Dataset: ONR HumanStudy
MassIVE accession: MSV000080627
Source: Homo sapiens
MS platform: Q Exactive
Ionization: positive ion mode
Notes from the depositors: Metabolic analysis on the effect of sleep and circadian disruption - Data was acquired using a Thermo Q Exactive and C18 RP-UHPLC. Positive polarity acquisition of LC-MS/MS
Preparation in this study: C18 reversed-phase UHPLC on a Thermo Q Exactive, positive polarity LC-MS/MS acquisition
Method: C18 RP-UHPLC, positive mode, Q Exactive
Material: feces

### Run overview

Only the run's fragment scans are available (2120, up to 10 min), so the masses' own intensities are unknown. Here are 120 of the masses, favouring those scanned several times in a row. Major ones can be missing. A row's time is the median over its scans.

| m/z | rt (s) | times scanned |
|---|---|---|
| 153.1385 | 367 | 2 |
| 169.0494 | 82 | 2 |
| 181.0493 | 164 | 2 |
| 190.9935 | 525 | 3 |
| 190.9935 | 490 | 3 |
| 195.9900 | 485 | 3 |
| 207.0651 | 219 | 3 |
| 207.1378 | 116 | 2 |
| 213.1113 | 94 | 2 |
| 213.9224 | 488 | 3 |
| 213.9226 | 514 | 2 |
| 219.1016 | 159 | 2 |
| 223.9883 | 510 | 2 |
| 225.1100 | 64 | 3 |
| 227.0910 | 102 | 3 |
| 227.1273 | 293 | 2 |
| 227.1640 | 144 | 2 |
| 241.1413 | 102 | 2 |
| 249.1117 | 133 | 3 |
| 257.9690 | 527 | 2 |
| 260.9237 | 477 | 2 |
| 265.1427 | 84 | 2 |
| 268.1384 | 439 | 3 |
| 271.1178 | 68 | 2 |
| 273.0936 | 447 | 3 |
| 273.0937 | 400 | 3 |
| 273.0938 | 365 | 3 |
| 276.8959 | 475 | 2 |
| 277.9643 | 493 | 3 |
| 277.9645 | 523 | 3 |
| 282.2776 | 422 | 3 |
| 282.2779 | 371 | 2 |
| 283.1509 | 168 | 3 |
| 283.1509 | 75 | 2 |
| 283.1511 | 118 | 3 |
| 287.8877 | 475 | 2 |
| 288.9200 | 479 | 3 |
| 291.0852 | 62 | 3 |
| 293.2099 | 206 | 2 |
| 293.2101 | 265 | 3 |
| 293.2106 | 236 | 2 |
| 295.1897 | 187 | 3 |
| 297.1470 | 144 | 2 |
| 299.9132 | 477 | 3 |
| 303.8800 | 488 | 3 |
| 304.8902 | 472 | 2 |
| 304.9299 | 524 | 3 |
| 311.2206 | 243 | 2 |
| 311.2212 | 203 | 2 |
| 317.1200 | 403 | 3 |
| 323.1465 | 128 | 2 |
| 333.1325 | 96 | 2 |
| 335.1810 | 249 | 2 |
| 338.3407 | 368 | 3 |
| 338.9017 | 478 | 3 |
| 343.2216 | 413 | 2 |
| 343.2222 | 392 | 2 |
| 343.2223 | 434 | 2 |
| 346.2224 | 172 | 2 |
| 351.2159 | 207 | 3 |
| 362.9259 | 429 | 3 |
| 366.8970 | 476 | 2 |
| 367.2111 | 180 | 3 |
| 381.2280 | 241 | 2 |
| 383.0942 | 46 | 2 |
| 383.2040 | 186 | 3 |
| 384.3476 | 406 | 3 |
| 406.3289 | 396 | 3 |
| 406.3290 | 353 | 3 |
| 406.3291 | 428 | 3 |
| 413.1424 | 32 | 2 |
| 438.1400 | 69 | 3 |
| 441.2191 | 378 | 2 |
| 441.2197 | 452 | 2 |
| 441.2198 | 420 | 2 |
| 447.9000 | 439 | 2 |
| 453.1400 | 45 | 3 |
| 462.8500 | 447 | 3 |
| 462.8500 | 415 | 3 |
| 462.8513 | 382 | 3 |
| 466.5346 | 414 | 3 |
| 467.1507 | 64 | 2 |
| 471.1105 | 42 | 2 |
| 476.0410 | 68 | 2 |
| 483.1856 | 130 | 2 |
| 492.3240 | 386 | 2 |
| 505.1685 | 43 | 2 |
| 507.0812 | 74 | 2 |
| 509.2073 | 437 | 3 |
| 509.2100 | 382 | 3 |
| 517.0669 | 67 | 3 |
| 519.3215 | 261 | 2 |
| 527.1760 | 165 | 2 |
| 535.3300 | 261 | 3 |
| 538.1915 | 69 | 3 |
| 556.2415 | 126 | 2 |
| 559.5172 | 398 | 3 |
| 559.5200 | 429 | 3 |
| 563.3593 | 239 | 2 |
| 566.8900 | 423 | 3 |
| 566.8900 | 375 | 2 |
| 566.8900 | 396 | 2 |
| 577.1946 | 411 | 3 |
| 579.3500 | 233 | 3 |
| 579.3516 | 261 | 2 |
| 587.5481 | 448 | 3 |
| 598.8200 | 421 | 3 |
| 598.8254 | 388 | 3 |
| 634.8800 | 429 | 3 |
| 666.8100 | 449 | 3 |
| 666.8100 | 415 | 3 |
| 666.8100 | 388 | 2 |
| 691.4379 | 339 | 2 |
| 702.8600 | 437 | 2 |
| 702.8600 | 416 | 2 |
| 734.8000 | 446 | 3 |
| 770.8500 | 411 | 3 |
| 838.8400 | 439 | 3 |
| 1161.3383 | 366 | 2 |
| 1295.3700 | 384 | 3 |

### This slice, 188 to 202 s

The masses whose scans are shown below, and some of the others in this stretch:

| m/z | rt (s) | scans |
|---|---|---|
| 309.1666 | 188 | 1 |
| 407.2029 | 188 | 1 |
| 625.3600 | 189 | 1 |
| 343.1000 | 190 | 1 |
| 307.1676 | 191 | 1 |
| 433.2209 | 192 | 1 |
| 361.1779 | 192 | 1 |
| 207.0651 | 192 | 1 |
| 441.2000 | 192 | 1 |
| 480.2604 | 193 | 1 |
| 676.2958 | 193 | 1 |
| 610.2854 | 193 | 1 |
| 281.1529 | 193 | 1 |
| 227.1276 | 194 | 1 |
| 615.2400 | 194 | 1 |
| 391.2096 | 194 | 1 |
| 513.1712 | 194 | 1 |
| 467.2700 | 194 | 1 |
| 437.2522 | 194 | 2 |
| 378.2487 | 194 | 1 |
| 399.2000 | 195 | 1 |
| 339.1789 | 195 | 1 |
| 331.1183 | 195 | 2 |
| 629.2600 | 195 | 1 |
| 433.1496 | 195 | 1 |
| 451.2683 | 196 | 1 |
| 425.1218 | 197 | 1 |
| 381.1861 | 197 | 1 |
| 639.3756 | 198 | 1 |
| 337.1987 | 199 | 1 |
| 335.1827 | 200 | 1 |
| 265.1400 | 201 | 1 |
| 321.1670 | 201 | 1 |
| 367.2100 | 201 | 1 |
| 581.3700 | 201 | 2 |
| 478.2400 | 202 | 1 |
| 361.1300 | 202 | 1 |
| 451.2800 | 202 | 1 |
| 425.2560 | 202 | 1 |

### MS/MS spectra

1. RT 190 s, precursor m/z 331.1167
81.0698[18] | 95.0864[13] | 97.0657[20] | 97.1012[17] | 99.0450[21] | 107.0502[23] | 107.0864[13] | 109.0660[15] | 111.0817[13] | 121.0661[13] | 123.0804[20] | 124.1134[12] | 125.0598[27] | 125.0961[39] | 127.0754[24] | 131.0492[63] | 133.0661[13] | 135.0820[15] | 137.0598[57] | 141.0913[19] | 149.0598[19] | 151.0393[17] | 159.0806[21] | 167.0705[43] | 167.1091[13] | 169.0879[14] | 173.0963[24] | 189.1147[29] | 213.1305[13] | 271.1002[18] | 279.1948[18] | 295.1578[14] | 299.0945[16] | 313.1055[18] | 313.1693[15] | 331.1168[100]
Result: Tentative composition C18H19O6+. A better scan would help confirm this. Estimated probability 0.75.
Fragment ions: 81.0698 = C6H9+; 95.0864 = C7H11+; 97.0657 = C6H9O+; 97.1012 = C7H13+; 99.0450 = C5H7O2+; 107.0502 = C7H7O+; 107.0864 = C8H11+; 109.0660 = C7H9O+; 111.0817 = C7H11O+; 121.0661 = C8H9O+; 123.0804 = C8H11O+; 125.0598 = C7H9O2+; 125.0961 = C8H13O+; 127.0754 = C7H11O2+; 131.0492 = C9H7O+; 137.0598 = C8H9O2+; 141.0913 = C8H13O2+; 149.0598 = C9H9O2+; 151.0393 = C8H7O3+; 159.0806 = C11H11O+; 167.0705 = C9H11O3+; 173.0963 = C12H13O+; 313.1055 = C18H17O5+ (H2O lost); 331.1168 = C18H19O6+ (precursor)

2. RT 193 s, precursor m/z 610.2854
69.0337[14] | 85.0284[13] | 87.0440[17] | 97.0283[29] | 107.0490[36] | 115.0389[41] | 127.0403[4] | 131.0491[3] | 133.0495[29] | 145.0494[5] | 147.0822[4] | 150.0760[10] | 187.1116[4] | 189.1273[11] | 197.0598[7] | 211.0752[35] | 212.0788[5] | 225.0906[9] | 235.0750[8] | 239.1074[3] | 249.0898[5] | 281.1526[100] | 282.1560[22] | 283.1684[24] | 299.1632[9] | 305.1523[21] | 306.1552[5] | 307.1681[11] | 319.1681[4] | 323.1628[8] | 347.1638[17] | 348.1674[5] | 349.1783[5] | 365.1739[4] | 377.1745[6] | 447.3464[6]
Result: Tentatively Aceroside III, OCC1(O)COC(OCC2OC(OC3CCCCc4ccc(O)c(c4)Oc4ccc(cc4)CC3)C(O)C(O)C2O)C1O or a related isomer (C30H40O12, [M+NH4]+). Estimated probability 0.52.
Candidates for C30H40O12 [M+NH4]+, with the chance of each: Aceroside III, OCC1(O)COC(OCC2OC(OC3CCCCc4ccc(O)c(c4)Oc4ccc(cc4)CC3)C(O)C(O)C2O)C1O (34%); OCC1(O)COC(OCC2OC(OC3CCCCc4ccc(O)c(c4)Oc4cccc(c4)CC3)C(O)C(O)C2O)C1O (13%); something else (53%)
Fragment ions: 69.0337 = C4H5O+; 85.0284 = C4H5O2+; 87.0440 = C4H7O2+; 97.0283 = C5H5O2+; 107.0490 = C7H7O+; 115.0389 = C5H7O3+; 133.0495 = C5H9O4+; 145.0494 = C6H9O4+; 150.0760 = C5H12NO4+; 187.1116 = C13H15O+; 189.1273 = C13H17O+; 197.0598 = C13H9O2+; 211.0752 = C14H11O2+; 225.0906 = C15H13O2+; 235.0750 = C16H11O2+; 249.0898 = C17H13O2+; 281.1526 = C19H21O2+; 283.1684 = C19H23O2+; 299.1632 = C19H23O3+; 305.1523 = C21H21O2+; 307.1681 = C21H23O2+; 323.1628 = C21H23O3+

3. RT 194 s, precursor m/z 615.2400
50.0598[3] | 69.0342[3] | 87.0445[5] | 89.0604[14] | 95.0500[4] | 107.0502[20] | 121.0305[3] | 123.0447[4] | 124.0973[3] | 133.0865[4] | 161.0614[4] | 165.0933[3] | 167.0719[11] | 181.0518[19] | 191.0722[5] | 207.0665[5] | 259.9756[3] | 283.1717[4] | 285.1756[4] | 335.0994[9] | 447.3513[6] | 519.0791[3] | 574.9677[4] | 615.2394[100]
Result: Comes out with scan 2, and together they fit one molecule, C30H40O12, as [M+NH4]+ there and [M+Na]+ here. So this ion is probably C30H40NaO12+.

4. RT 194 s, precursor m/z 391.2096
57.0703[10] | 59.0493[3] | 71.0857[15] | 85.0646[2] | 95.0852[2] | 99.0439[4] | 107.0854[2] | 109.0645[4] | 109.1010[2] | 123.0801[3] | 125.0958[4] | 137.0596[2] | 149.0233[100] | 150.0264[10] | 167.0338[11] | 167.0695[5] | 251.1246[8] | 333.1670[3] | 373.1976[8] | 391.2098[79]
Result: Tentative composition C20H32NaO6+. Estimated probability 0.67.
Fragment ions: 57.0703 = C4H9+; 71.0857 = C5H11+; 125.0958 = C8H13O+; 149.0233 = C8H5O3+; 167.0338 = C8H7O4+; 167.0695 = C9H11O3+; 251.1246 = C12H20NaO4+; 373.1976 = C20H30NaO5+ (H2O lost); 391.2098 = C20H32NaO6+ (precursor)

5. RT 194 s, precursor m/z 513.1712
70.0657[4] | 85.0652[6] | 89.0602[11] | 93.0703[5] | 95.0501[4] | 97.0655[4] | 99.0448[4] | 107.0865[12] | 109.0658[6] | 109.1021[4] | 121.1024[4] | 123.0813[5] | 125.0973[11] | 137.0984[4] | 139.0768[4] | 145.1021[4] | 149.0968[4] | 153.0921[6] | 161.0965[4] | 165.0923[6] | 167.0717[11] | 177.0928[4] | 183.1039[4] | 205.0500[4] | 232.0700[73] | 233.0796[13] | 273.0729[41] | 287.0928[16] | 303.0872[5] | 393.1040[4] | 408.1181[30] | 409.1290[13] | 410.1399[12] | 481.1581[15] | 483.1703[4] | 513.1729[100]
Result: Reads as metal adduct ion. Estimated probability 0.50.

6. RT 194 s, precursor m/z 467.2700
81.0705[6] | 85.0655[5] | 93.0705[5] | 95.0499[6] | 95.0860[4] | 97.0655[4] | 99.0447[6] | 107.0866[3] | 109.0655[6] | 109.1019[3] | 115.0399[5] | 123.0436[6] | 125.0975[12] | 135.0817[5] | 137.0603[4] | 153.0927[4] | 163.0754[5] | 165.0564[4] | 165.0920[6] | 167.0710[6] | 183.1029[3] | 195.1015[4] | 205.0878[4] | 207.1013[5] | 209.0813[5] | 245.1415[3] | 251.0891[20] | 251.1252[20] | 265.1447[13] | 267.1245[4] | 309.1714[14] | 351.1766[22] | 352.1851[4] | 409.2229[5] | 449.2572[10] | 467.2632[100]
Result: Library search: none. Tentative formulas, best first: C22H40N2NaO7+ 0.20. Precursor loses H2O to 449.2572. Small ions: 109.1019 C8H13+, 109.0655 C7H9O+, 107.0866 C8H11+, 97.0655 C6H9O+, 95.0860 C7H11+, 95.0499 C6H7O+, 93.0705 C7H9+, 81.0705 C6H9+.

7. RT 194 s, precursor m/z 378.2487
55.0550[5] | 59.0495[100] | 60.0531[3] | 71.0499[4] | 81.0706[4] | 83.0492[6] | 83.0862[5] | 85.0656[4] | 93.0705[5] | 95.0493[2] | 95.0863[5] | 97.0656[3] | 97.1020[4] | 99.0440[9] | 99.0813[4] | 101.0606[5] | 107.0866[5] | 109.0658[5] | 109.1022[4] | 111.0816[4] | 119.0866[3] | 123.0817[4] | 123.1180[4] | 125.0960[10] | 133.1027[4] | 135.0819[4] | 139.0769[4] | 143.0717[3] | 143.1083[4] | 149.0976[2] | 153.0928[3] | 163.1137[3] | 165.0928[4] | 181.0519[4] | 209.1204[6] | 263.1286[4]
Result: Likely formula C18H32O7 ([M+NH4]+, ion C18H36NO7+). Estimated probability 0.77.
Fragment ions: 55.0550 = C4H7+; 59.0495 = C3H7O+; 71.0499 = C4H7O+; 81.0706 = C6H9+; 83.0492 = C5H7O+; 83.0862 = C6H11+; 85.0656 = C5H9O+; 93.0705 = C7H9+; 95.0863 = C7H11+; 97.1020 = C7H13+; 99.0440 = C5H7O2+; 101.0606 = C5H9O2+; 107.0866 = C8H11+; 109.0658 = C7H9O+; 123.0817 = C8H11O+; 125.0960 = C8H13O+

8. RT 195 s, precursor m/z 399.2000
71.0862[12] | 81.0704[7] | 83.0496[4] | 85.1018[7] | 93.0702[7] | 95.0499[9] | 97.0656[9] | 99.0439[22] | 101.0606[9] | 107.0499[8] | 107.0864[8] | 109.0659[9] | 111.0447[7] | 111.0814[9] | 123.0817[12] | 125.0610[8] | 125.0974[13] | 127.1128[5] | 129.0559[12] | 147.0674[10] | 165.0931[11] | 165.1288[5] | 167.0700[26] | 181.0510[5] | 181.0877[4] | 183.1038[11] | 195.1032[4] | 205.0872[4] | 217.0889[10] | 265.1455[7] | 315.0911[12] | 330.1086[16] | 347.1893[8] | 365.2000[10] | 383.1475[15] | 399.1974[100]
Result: Tentative composition C18H32NaO8+.
Fragment ions: 71.0862 = C5H11+; 81.0704 = C6H9+; 83.0496 = C5H7O+; 85.1018 = C6H13+; 93.0702 = C7H9+; 95.0499 = C6H7O+; 97.0656 = C6H9O+; 99.0439 = C5H7O2+; 101.0606 = C5H9O2+; 107.0499 = C7H7O+; 107.0864 = C8H11+; 109.0659 = C7H9O+; 111.0447 = C6H7O2+; 111.0814 = C7H11O+; 123.0817 = C8H11O+; 125.0610 = C7H9O2+; 125.0974 = C8H13O+; 127.1128 = C8H15O+; 129.0559 = C6H9O3+; 167.0700 = C9H11O3+; 181.0510 = C9H9O4+; 205.0872 = C12H13O3+; 265.1455 = C15H21O4+; 399.1974 = C18H32NaO8+ (precursor)

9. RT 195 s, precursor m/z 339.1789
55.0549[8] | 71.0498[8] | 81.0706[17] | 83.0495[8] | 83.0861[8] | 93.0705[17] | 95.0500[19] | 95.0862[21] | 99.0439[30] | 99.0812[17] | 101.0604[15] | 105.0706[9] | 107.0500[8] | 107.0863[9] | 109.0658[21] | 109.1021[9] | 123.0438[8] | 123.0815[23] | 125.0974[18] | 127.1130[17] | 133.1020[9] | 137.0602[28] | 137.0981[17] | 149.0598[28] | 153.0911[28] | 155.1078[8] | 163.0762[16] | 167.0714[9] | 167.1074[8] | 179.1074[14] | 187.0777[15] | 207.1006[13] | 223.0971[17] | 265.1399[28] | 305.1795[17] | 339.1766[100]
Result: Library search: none. No confident formula. Small ions: 155.1078 C9H15O2+, 133.1020 C10H13+, 127.1130 C8H15O+, 125.0974 C8H13O+, 123.0815 C8H11O+, 109.1021 C8H13+, 109.0658 C7H9O+, 107.0863 C8H11+, 107.0500 C7H7O+, 105.0706 C8H9+, 101.0604 C5H9O2+, 99.0812 C6H11O+, 95.0862 C7H11+, 95.0500 C6H7O+, 93.0705 C7H9+, 83.0861 C6H11+, 81.0706 C6H9+, 55.0549 C4H7+.

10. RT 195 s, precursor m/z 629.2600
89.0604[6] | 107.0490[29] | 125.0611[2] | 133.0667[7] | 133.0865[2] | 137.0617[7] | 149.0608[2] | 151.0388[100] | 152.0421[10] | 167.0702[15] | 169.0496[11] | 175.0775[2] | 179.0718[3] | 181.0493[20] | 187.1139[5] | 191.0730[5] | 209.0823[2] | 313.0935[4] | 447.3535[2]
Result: The ion is C33H41O12+. Estimated probability 0.96.
Fragment ions: 89.0604 = C4H9O2+; 107.0490 = C7H7O+; 151.0388 = C8H7O3+; 167.0702 = C9H11O3+; 169.0496 = C8H9O4+; 181.0493 = C9H9O4+; 313.0935 = C14H17O8+

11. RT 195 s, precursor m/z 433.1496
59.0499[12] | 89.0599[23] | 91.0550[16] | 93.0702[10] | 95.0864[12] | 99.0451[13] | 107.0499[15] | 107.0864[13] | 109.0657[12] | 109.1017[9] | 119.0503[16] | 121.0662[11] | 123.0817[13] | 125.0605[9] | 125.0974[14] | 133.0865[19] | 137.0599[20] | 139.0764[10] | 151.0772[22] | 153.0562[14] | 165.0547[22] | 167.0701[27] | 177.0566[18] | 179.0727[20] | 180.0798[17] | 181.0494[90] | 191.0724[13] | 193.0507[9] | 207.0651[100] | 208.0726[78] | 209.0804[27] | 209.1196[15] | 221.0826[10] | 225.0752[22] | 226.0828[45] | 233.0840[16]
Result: Likely formula C22H24O9 ([M+H]+, ion C22H25O9+). Estimated probability 0.80.
Candidates for C22H24O9 [M+H]+, with the chance of each: COc1cc(C(C)=O)ccc1OC(CO)C(=O)c1cc(OC)c(OC(C)=O)c(OC)c1 (12%); COc1cc(C(=O)C(CO)Oc2c(OC)cc(C=CC=O)cc2OC)cc(OC)c1O (in silico) (11%); something else (77%)
Fragment ions: 59.0499 = C3H7O+; 89.0599 = C4H9O2+; 91.0550 = C7H7+; 93.0702 = C7H9+; 95.0864 = C7H11+; 99.0451 = C5H7O2+; 107.0499 = C7H7O+; 107.0864 = C8H11+; 109.0657 = C7H9O+; 109.1017 = C8H13+; 119.0503 = C8H7O+; 123.0817 = C8H11O+; 125.0605 = C7H9O2+; 125.0974 = C8H13O+; 133.0865 = C6H13O3+; 137.0599 = C8H9O2+; 139.0764 = C8H11O2+; 165.0547 = C9H9O3+; 167.0701 = C9H11O3+; 181.0494 = C9H9O4+; 193.0507 = C10H9O4+; 207.0651 = C11H11O4+; 209.0804 = C11H13O4+; 221.0826 = C12H13O4+; 225.0752 = C11H13O5+

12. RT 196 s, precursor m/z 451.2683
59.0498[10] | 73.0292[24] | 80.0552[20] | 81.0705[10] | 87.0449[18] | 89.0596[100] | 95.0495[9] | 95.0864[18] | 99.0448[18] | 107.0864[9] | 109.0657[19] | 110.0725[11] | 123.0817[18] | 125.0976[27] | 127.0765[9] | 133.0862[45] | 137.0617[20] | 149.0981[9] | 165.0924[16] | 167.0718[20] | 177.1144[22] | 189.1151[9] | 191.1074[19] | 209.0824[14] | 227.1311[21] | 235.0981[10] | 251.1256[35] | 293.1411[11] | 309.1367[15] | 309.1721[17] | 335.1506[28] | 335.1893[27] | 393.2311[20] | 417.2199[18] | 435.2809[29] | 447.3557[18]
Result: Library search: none. No confident formula. Small ions: 127.0765 C7H11O2+, 123.0817 C8H11O+, 109.0657 C7H9O+, 107.0864 C8H11+, 99.0448 C5H7O2+, 95.0864 C7H11+, 89.0596 C4H9O2+, 87.0449 C4H7O2+, 81.0705 C6H9+, 73.0292 C3H5O2+, 59.0498 C3H7O+. Possible markers: 89.0596 (polyethylene glycol unit).

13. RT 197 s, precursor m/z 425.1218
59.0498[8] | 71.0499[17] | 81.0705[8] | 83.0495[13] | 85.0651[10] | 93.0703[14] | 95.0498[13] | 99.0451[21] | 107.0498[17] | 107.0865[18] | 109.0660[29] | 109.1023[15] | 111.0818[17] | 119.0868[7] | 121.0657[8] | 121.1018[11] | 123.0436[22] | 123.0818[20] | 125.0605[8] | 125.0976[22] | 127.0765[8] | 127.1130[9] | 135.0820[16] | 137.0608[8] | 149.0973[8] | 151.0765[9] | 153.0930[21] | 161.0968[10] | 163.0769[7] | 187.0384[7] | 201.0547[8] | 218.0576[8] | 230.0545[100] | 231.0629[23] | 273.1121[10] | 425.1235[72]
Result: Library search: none. No confident formula. Small ions: 149.0973 C10H13O+, 127.1130 C8H15O+, 127.0765 C7H11O2+, 125.0605 C7H9O2+, 121.1018 C9H13+, 121.0657 C8H9O+, 109.1023 C8H13+, 109.0660 C7H9O+, 107.0865 C8H11+, 99.0451 C5H7O2+, 93.0703 C7H9+, 81.0705 C6H9+, 71.0499 C4H7O+, 59.0498 C3H7O+.

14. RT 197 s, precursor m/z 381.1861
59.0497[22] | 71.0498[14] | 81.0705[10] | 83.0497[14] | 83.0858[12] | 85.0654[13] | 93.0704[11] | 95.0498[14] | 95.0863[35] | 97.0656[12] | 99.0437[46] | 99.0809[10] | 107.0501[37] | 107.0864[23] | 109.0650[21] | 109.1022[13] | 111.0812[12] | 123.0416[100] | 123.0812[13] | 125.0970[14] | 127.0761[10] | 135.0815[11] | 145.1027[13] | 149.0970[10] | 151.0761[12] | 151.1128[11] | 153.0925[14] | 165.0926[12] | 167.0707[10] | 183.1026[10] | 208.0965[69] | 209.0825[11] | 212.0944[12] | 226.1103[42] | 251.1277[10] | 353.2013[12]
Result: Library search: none. No confident formula. Small ions: 151.1128 C10H15O+, 149.0970 C10H13O+, 135.0815 C9H11O+, 127.0761 C7H11O2+, 125.0970 C8H13O+, 123.0812 C8H11O+, 111.0812 C7H11O+, 109.1022 C8H13+, 107.0864 C8H11+, 107.0501 C7H7O+, 97.0656 C6H9O+, 95.0863 C7H11+, 93.0704 C7H9+, 83.0858 C6H11+, 81.0705 C6H9+, 59.0497 C3H7O+.

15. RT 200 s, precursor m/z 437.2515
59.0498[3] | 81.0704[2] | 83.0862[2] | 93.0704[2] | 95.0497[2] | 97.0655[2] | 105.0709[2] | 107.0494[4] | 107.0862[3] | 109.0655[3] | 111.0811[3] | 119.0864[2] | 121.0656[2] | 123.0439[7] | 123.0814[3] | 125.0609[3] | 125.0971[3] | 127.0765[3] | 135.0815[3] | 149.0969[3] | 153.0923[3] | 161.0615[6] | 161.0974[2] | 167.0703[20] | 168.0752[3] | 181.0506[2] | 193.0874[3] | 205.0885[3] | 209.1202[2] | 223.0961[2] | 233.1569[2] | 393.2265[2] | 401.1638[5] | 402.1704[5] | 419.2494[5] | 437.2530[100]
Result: Tentative composition C22H38NaO7+. The call may need more than this one scan. Estimated probability 0.61.
Fragment ions: 59.0498 = C3H7O+; 81.0704 = C6H9+; 83.0862 = C6H11+; 93.0704 = C7H9+; 95.0497 = C6H7O+; 97.0655 = C6H9O+; 105.0709 = C8H9+; 107.0494 = C7H7O+; 107.0862 = C8H11+; 109.0655 = C7H9O+; 111.0811 = C7H11O+; 119.0864 = C9H11+; 121.0656 = C8H9O+; 123.0439 = C7H7O2+; 123.0814 = C8H11O+; 125.0609 = C7H9O2+; 125.0971 = C8H13O+; 127.0765 = C7H11O2+; 135.0815 = C9H11O+; 149.0969 = C10H13O+; 153.0923 = C9H13O2+; 161.0974 = C11H13O+; 167.0703 = C9H11O3+; 181.0506 = C9H9O4+; 193.0874 = C11H13O3+; 223.0961 = C12H15O4+; 437.2530 = C22H38NaO7+ (precursor)

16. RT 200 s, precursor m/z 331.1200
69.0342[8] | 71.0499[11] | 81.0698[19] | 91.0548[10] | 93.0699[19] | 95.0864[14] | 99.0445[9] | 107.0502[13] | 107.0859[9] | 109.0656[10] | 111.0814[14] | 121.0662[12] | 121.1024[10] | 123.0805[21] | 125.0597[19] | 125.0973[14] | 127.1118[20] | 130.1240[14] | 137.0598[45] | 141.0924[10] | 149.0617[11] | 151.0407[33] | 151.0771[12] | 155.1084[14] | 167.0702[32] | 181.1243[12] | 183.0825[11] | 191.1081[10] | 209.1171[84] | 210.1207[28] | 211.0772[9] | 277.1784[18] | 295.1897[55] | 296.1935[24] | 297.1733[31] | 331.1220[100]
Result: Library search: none. No confident formula. Small ions: 125.0973 C8H13O+, 121.1024 C9H13+, 111.0814 C7H11O+, 109.0656 C7H9O+, 107.0859 C8H11+, 107.0502 C7H7O+, 95.0864 C7H11+, 93.0699 C7H9+, 91.0548 C7H7+, 81.0698 C6H9+, 71.0499 C4H7O+.

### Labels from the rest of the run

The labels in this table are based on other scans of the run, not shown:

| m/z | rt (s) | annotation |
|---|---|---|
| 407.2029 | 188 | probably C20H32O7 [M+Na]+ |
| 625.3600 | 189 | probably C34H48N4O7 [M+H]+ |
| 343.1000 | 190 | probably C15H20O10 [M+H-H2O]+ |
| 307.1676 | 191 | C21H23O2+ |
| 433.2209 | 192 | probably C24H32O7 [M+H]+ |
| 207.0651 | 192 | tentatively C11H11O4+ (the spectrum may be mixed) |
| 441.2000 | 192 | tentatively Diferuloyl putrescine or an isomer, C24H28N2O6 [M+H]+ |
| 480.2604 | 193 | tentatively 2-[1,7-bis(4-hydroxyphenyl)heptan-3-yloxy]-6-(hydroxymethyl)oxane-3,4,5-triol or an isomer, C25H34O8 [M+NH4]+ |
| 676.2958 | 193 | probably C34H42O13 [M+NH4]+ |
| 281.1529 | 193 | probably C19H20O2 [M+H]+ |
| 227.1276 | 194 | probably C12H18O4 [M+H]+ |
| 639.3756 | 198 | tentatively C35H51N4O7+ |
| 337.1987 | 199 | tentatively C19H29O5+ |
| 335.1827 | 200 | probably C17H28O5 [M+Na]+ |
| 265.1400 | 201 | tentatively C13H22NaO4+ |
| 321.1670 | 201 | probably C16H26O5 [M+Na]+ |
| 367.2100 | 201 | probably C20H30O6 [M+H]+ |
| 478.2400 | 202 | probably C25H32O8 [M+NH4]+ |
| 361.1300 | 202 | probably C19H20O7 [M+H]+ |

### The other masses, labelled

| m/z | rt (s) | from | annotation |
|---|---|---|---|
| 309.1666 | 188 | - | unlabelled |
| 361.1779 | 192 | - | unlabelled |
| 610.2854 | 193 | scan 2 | tentatively Aceroside III or an isomer, C30H40O12 [M+NH4]+ |
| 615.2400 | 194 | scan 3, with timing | probably [M+Na]+ of the molecule that gives 610.2854 (tentatively Aceroside III or an isomer) |
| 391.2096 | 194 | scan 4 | tentatively C20H32NaO6+ |
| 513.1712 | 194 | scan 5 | probably a metal adduct ion |
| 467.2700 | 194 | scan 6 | unlabelled |
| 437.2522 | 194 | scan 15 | tentatively C22H38NaO7+ |
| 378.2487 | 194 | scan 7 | probably C18H32O7 [M+NH4]+ |
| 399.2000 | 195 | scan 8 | tentatively C18H32NaO8+ |
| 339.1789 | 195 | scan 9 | unlabelled |
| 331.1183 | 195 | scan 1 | tentatively C18H19O6+ |
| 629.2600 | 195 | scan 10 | C33H41O12+ |
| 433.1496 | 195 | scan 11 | probably C22H24O9 [M+H]+ |
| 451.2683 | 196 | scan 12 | unlabelled |
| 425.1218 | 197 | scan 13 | unlabelled |
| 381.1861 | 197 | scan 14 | unlabelled |
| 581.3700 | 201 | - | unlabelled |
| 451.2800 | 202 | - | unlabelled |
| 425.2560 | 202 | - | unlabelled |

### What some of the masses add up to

- At 193 s, 2 masses probably come from one molecule, tentatively Aceroside III or an isomer (C30H40O12): 610.2854 [M+NH4]+ and 615.2400 [M+Na]+.